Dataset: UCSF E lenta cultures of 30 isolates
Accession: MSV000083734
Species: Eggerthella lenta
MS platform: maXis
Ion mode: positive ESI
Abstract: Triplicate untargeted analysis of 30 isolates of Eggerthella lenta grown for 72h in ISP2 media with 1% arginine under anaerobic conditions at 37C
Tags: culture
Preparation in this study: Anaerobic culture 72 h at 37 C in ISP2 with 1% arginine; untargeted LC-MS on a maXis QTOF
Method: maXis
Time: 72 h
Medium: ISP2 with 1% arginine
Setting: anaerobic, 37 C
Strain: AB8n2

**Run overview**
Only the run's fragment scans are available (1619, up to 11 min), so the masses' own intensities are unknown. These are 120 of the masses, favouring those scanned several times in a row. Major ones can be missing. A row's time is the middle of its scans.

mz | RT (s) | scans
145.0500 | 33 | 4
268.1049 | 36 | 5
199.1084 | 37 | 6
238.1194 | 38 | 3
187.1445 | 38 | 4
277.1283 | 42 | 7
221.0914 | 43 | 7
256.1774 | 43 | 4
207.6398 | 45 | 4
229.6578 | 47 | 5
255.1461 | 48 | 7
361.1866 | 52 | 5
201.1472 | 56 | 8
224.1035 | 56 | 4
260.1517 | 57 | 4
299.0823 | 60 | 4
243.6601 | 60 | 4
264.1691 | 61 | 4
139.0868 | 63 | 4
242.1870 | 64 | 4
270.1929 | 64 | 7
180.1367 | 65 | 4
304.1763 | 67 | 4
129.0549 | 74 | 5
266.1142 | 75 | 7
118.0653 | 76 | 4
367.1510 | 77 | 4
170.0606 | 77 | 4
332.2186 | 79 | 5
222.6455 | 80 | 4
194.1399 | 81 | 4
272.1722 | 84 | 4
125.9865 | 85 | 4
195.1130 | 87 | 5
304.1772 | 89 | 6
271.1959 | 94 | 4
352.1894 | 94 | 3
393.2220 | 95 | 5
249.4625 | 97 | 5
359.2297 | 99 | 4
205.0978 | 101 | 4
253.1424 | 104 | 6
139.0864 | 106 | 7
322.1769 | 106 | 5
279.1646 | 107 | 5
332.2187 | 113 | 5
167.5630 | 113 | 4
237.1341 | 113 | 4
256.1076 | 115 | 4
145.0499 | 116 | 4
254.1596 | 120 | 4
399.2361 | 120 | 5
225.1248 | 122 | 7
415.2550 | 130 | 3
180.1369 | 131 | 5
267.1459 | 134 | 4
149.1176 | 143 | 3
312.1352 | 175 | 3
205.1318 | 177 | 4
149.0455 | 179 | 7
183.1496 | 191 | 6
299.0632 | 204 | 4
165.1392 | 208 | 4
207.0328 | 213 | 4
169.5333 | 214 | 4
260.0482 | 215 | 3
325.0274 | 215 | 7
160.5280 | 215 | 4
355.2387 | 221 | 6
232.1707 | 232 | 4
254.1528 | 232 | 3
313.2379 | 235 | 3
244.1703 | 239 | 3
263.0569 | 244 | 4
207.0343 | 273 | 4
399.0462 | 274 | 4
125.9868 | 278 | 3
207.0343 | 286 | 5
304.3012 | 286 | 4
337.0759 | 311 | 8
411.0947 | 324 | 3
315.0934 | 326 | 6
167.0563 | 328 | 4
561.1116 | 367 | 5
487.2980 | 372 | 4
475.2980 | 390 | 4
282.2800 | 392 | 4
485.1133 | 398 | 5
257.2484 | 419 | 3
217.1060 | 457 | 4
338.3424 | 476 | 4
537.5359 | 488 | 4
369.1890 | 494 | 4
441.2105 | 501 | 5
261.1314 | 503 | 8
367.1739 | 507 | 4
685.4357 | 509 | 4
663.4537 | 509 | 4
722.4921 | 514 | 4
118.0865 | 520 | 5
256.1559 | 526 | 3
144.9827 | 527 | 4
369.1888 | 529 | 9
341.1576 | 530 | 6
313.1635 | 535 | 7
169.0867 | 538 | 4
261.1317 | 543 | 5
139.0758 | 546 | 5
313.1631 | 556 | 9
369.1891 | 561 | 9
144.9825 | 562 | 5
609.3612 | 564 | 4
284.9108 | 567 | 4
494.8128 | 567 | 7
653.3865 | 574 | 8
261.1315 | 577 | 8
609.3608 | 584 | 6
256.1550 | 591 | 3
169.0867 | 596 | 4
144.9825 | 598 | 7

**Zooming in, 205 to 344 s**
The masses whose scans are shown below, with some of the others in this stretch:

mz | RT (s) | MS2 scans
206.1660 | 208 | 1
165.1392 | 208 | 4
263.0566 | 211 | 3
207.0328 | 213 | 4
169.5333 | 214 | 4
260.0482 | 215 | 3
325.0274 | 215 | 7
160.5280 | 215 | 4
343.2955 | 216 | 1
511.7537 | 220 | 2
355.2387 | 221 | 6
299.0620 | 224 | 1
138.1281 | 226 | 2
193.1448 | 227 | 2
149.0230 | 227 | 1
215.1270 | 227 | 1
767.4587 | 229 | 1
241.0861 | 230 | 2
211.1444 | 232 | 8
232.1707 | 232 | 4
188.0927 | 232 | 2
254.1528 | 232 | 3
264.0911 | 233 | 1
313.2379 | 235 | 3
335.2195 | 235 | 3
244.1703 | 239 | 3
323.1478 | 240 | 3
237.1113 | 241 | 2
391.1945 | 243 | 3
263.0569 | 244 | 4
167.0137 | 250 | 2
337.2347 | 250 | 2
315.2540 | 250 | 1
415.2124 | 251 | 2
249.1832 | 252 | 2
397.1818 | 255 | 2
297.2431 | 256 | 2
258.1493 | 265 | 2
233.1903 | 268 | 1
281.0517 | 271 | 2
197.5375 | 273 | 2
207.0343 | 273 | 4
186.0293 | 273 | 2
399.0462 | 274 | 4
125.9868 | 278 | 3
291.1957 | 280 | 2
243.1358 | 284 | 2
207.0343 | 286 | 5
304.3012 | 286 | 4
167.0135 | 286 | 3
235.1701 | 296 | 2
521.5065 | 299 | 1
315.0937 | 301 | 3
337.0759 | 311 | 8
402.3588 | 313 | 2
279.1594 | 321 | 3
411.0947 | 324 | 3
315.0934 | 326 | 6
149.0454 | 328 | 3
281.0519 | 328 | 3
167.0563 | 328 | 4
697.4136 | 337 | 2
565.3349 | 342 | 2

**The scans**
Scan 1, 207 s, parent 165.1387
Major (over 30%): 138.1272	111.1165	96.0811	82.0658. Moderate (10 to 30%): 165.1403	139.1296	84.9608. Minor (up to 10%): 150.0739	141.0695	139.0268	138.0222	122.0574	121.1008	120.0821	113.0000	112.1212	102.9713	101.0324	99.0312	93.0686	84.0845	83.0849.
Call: Ion C10H17N2+, likely [M+H]+ of C10H16N2; structure open. (p = 0.94)

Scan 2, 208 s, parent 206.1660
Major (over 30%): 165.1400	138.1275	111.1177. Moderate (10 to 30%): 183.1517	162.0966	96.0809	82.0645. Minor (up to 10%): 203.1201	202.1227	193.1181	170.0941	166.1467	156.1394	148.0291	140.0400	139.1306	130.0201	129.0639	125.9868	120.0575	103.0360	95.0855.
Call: Composition C12H20N3+; not identified further. This ion alone may not settle the call. (p = 0.93)

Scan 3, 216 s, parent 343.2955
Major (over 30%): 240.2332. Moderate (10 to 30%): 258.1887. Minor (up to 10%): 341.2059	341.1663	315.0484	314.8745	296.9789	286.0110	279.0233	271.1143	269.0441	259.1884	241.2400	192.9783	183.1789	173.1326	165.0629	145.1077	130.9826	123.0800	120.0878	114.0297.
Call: Composition C19H39N2O3+; not identified further. (p = 1.00) Class: Carboxylic acids and derivatives.

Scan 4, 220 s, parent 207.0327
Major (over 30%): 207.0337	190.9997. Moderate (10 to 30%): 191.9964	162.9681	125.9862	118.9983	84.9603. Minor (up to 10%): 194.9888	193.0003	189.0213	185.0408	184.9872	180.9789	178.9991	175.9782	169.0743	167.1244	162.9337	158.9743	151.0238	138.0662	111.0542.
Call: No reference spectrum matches. No confident formula. Losses from the precursor: H2O to 189.0213.

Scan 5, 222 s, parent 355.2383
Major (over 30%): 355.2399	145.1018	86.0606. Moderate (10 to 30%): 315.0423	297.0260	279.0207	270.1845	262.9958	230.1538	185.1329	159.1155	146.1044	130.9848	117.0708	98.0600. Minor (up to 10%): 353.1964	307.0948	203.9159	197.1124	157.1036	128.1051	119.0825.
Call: Best ion formula, uncertain: C22H31N2O2+. (p = 0.60).
Ranked candidates for C22H30N2O2 [M+H]+: CC12CCC3C(CC=C4CC(O)CCC43C)C1CC(n1ccnc1)C2=O (15%); something else (85%)

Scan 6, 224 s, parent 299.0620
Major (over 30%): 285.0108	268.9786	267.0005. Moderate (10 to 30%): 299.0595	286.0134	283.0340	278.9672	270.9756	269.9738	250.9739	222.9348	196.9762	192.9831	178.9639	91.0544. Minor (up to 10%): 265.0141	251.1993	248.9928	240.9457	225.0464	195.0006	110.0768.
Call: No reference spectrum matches. No confident formula. Fragments with one fitting formula: 91.0544 C7H7+.

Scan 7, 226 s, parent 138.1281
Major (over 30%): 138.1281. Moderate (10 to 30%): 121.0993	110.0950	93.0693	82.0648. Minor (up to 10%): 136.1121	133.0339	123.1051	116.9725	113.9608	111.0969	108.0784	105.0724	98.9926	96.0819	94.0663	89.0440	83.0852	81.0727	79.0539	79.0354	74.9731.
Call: Composition C9H16N+; not identified further. This scan alone may not settle the call. (p = 0.92)

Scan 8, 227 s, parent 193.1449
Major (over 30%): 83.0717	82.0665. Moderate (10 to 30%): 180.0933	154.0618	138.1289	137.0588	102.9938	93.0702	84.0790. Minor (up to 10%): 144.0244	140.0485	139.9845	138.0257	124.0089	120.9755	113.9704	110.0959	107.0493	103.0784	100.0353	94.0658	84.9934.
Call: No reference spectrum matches. No confident formula. Fragments with one fitting formula: 138.1289 C9H16N+, 110.0959 C7H12N+, 94.0658 C6H8N+.

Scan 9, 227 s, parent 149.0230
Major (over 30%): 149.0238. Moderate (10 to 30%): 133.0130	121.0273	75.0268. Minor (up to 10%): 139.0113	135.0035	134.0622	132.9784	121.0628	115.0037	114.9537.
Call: Composition C8H5O3+; not identified further. This scan alone may not settle the call.

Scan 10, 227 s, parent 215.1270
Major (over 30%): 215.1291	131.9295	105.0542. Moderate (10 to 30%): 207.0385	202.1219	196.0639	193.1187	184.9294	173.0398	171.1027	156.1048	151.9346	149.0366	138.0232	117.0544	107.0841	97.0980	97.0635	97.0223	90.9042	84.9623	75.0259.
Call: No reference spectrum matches. No confident formula. Fragments with one fitting formula: 171.1027 C9H15O3+, 117.0544 C5H9O3+, 105.0542 C4H9O3+.

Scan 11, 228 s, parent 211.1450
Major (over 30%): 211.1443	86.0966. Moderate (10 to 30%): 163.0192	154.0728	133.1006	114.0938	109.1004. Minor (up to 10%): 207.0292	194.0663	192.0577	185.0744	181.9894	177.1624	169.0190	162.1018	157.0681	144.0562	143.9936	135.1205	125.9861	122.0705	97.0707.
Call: Best ion formula, uncertain: C11H19N2O2+.

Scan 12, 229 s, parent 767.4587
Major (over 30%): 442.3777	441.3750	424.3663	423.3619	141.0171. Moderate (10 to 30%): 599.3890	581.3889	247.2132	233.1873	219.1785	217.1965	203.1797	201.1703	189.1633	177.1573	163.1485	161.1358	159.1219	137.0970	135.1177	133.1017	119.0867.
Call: Assigned product ions: 441.3750 C30H49O2+, 423.3619 C30H47O+, 203.1797 C15H23+, 119.0867 C9H11+. [M+H]+ of C41H66O13; probably Soyasaponin IV, CC1(C)CC(O)C2(C)CCC3(C)C(=CCC4C5(C)CCC(OC6OC(C(=O)O)C(O)C(O)C6OC6OCC(O)C(O)C6O)C(C)(CO)C5CCC43C)C2C1 or a near isomer. (p = 0.79).
Ranked candidates for C41H66O13 [M+H]+: Soyasaponin IV, CC1(C)CC(O)C2(C)CCC3(C)C(=CCC4C5(C)CCC(OC6OC(C(=O)O)C(O)C(O)C6OC6OCC(O)C(O)C6O)C(C)(CO)C5CCC43C)C2C1 (17%); CC1(C)CC(O)C2(C)CCC3(C)C(=CCC4C5(C)CCC(OC6OC(C(=O)O)C(O)C(O)C6OC6OC(CO)C(O)C6O)C(C)(CO)C5CCC43C)C2C1 (3%); something else (80%)

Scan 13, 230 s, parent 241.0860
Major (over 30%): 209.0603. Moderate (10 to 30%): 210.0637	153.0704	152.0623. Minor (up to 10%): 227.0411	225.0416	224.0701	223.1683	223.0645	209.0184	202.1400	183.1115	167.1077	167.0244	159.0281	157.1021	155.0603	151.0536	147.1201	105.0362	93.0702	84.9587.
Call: Ion C15H13O3+, likely [M+H]+ of C15H12O3; structure open. This scan alone may not settle the call. (p = 0.79).
Ranked candidates for C15H12O3 [M+H]+: Methyl 2-benzoylbenzoate, COC(=O)c1ccccc1C(=O)c1ccccc1 (28%); methyl 2H-benzo[f]isochromene-7-carboxylate, COC(=O)c1cccc2c3c(ccc12)=COCC=3 (5%); methyl 2-(4-formylphenyl)benzoate, COC(=O)c1ccccc1-c1ccc(C=O)cc1 (4%); something else (63%)

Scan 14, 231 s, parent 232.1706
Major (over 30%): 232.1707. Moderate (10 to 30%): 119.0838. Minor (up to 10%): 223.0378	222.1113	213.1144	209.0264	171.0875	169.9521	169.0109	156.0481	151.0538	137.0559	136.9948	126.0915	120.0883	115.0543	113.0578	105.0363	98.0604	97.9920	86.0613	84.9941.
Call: Composition C15H22NO+; not identified further.

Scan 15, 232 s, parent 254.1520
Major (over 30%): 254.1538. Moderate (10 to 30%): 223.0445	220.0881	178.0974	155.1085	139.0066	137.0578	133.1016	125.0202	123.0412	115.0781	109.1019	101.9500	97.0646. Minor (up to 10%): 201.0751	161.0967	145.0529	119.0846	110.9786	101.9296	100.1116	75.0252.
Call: Composition C15H21NNaO+; not identified further. This ion alone may not settle the call.

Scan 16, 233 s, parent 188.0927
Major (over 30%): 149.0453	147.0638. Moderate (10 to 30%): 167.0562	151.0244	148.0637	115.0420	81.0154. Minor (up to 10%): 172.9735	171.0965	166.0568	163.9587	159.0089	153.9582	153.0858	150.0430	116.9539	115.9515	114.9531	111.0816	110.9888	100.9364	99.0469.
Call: Likely siloxane background ion. This scan alone may not settle the call. (p = 0.93)

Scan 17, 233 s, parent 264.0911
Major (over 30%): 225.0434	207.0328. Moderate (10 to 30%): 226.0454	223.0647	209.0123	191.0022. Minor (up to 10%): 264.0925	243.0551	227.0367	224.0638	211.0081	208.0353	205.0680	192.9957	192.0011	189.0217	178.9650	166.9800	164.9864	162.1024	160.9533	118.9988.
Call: Likely siloxane background ion. (p = 0.95)

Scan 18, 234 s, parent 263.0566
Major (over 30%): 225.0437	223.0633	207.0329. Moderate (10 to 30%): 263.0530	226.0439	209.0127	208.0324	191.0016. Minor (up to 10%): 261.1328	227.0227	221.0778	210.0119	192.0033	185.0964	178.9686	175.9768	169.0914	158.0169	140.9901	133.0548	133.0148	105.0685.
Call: Likely siloxane background ion. (p = 0.95)

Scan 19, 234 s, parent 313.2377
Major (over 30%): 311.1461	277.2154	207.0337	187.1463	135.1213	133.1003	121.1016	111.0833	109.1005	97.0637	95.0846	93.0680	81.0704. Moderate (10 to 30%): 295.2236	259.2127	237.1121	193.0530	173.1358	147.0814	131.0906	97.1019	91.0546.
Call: Ion C18H33O4+, likely [M+H]+ of C18H32O4; structure open. Some main peaks are unassigned, so the spectrum may be mixed.

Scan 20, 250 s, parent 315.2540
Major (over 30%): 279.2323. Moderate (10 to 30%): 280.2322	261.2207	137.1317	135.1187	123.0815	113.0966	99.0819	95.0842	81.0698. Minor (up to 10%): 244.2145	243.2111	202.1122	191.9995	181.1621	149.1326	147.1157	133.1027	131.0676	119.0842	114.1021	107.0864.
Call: Composition C18H35O4+; not identified further. (p = 1.00)

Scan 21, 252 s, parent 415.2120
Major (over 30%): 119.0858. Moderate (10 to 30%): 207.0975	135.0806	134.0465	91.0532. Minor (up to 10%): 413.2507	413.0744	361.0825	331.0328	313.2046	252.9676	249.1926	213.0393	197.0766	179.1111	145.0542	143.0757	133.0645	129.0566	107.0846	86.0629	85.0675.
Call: Fragments: 213.0393 C9H9O6+, 135.0806 C9H11O+, 133.0645 C9H9O+, 119.0858 C9H11+. Composition C24H31O6+; not identified further. (p = 0.91)

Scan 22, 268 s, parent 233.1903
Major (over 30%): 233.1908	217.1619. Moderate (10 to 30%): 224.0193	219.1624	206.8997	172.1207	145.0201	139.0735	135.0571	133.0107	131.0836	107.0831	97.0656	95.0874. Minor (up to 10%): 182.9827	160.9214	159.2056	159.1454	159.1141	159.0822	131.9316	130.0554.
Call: Best ion formula, uncertain: C16H25O+. This spectrum alone may not be enough to confirm it. Some main peaks are unassigned, so the spectrum may be mixed.

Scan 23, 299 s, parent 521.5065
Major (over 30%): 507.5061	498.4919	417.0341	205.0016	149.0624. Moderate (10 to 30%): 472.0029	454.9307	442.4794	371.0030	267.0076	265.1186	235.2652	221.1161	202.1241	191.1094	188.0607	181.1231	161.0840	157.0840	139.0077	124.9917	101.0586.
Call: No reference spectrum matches. No confident formula.

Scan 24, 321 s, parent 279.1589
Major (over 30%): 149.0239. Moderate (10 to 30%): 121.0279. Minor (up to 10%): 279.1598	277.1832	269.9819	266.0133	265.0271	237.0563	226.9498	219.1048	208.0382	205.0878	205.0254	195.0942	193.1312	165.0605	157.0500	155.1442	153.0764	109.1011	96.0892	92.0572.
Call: Fragment formulas: 149.0239 C8H5O3+, 121.0279 C7H5O2+. Ion C16H23O4+, likely [M+H]+ of C16H22O4; structure open. (p = 0.97). Class: Benzene and substituted derivatives.
Ranked candidates for C16H22O4 [M+H]+: Dibutyl phthalate, CCCCOC(=O)c1ccccc1C(=O)OCCCC (34%); Octyl hydrogen phthalate, CCCCCCCCOC(=O)c1ccccc1C(=O)O (4%); Diisobutyl phthalate, CC(C)COC(=O)c1ccccc1C(=O)OCC(C)C (3%); something else (59%)

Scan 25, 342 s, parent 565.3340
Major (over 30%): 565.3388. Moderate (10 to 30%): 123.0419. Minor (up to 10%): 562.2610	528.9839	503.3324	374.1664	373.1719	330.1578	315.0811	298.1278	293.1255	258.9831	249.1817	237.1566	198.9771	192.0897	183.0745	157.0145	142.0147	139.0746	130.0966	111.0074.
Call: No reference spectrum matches. No confident formula. Fragments with one fitting formula: 142.0147 C5H4NO4+, 111.0074 C5H3O3+.

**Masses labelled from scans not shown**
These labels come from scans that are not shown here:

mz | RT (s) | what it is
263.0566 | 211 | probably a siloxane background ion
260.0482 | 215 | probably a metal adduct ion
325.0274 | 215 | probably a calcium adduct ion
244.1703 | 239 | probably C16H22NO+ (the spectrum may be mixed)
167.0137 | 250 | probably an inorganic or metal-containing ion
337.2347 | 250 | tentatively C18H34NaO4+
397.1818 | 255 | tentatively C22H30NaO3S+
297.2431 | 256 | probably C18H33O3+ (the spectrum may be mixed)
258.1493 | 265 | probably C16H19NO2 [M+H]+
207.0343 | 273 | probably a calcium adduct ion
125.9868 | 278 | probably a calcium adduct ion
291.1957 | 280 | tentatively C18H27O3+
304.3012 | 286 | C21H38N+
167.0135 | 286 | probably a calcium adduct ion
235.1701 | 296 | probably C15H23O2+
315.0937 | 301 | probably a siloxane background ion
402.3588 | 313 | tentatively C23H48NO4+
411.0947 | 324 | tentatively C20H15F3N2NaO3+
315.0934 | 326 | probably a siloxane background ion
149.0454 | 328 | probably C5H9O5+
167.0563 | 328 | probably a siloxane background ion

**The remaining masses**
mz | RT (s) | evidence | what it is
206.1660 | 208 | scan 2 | probably C12H20N3+
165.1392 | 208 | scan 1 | probably C10H16N2 [M+H]+
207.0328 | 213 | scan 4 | no label
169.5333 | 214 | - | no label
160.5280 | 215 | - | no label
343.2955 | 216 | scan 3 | C19H39N2O3+
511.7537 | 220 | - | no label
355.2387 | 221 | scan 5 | tentatively C22H31N2O2+
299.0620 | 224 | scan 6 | no label
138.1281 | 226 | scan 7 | probably C9H16N+
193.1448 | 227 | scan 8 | no label
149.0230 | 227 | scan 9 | probably C8H5O3+
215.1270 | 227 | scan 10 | no label
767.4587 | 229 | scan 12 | likely Soyasaponin IV or an isomer, C41H66O13 [M+H]+
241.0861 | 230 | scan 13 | probably C15H12O3 [M+H]+
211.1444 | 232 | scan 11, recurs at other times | tentatively C11H19N2O2+ (perhaps background, or a peak's tail)
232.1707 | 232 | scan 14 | probably C15H22NO+
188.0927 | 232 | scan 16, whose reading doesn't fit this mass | no label
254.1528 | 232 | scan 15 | probably C15H21NNaO+
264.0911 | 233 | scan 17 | probably a siloxane background ion
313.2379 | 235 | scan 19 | probably C18H32O4 [M+H]+ (the spectrum may be mixed)
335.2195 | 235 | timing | probably [M+Na]+ of the molecule that gives 313.2379 (C18H32O4)
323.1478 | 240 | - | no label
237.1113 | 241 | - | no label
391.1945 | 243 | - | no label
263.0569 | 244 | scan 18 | probably a siloxane background ion
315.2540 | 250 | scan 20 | C18H35O4+
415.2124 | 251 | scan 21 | C24H31O6+
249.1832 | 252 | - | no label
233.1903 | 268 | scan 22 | tentatively C16H25O+ (the spectrum may be mixed)
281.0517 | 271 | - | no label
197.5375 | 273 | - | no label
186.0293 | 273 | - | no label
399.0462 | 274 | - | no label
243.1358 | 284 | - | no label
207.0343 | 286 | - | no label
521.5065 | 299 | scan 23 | no label
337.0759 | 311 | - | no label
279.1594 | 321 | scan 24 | probably C16H22O4 [M+H]+
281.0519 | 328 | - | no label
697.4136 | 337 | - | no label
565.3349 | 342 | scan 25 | no label

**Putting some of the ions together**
- At 235 s, 2 masses probably come from one molecule, C18H32O4: 313.2379 [M+H]+ and 335.2195 [M+Na]+.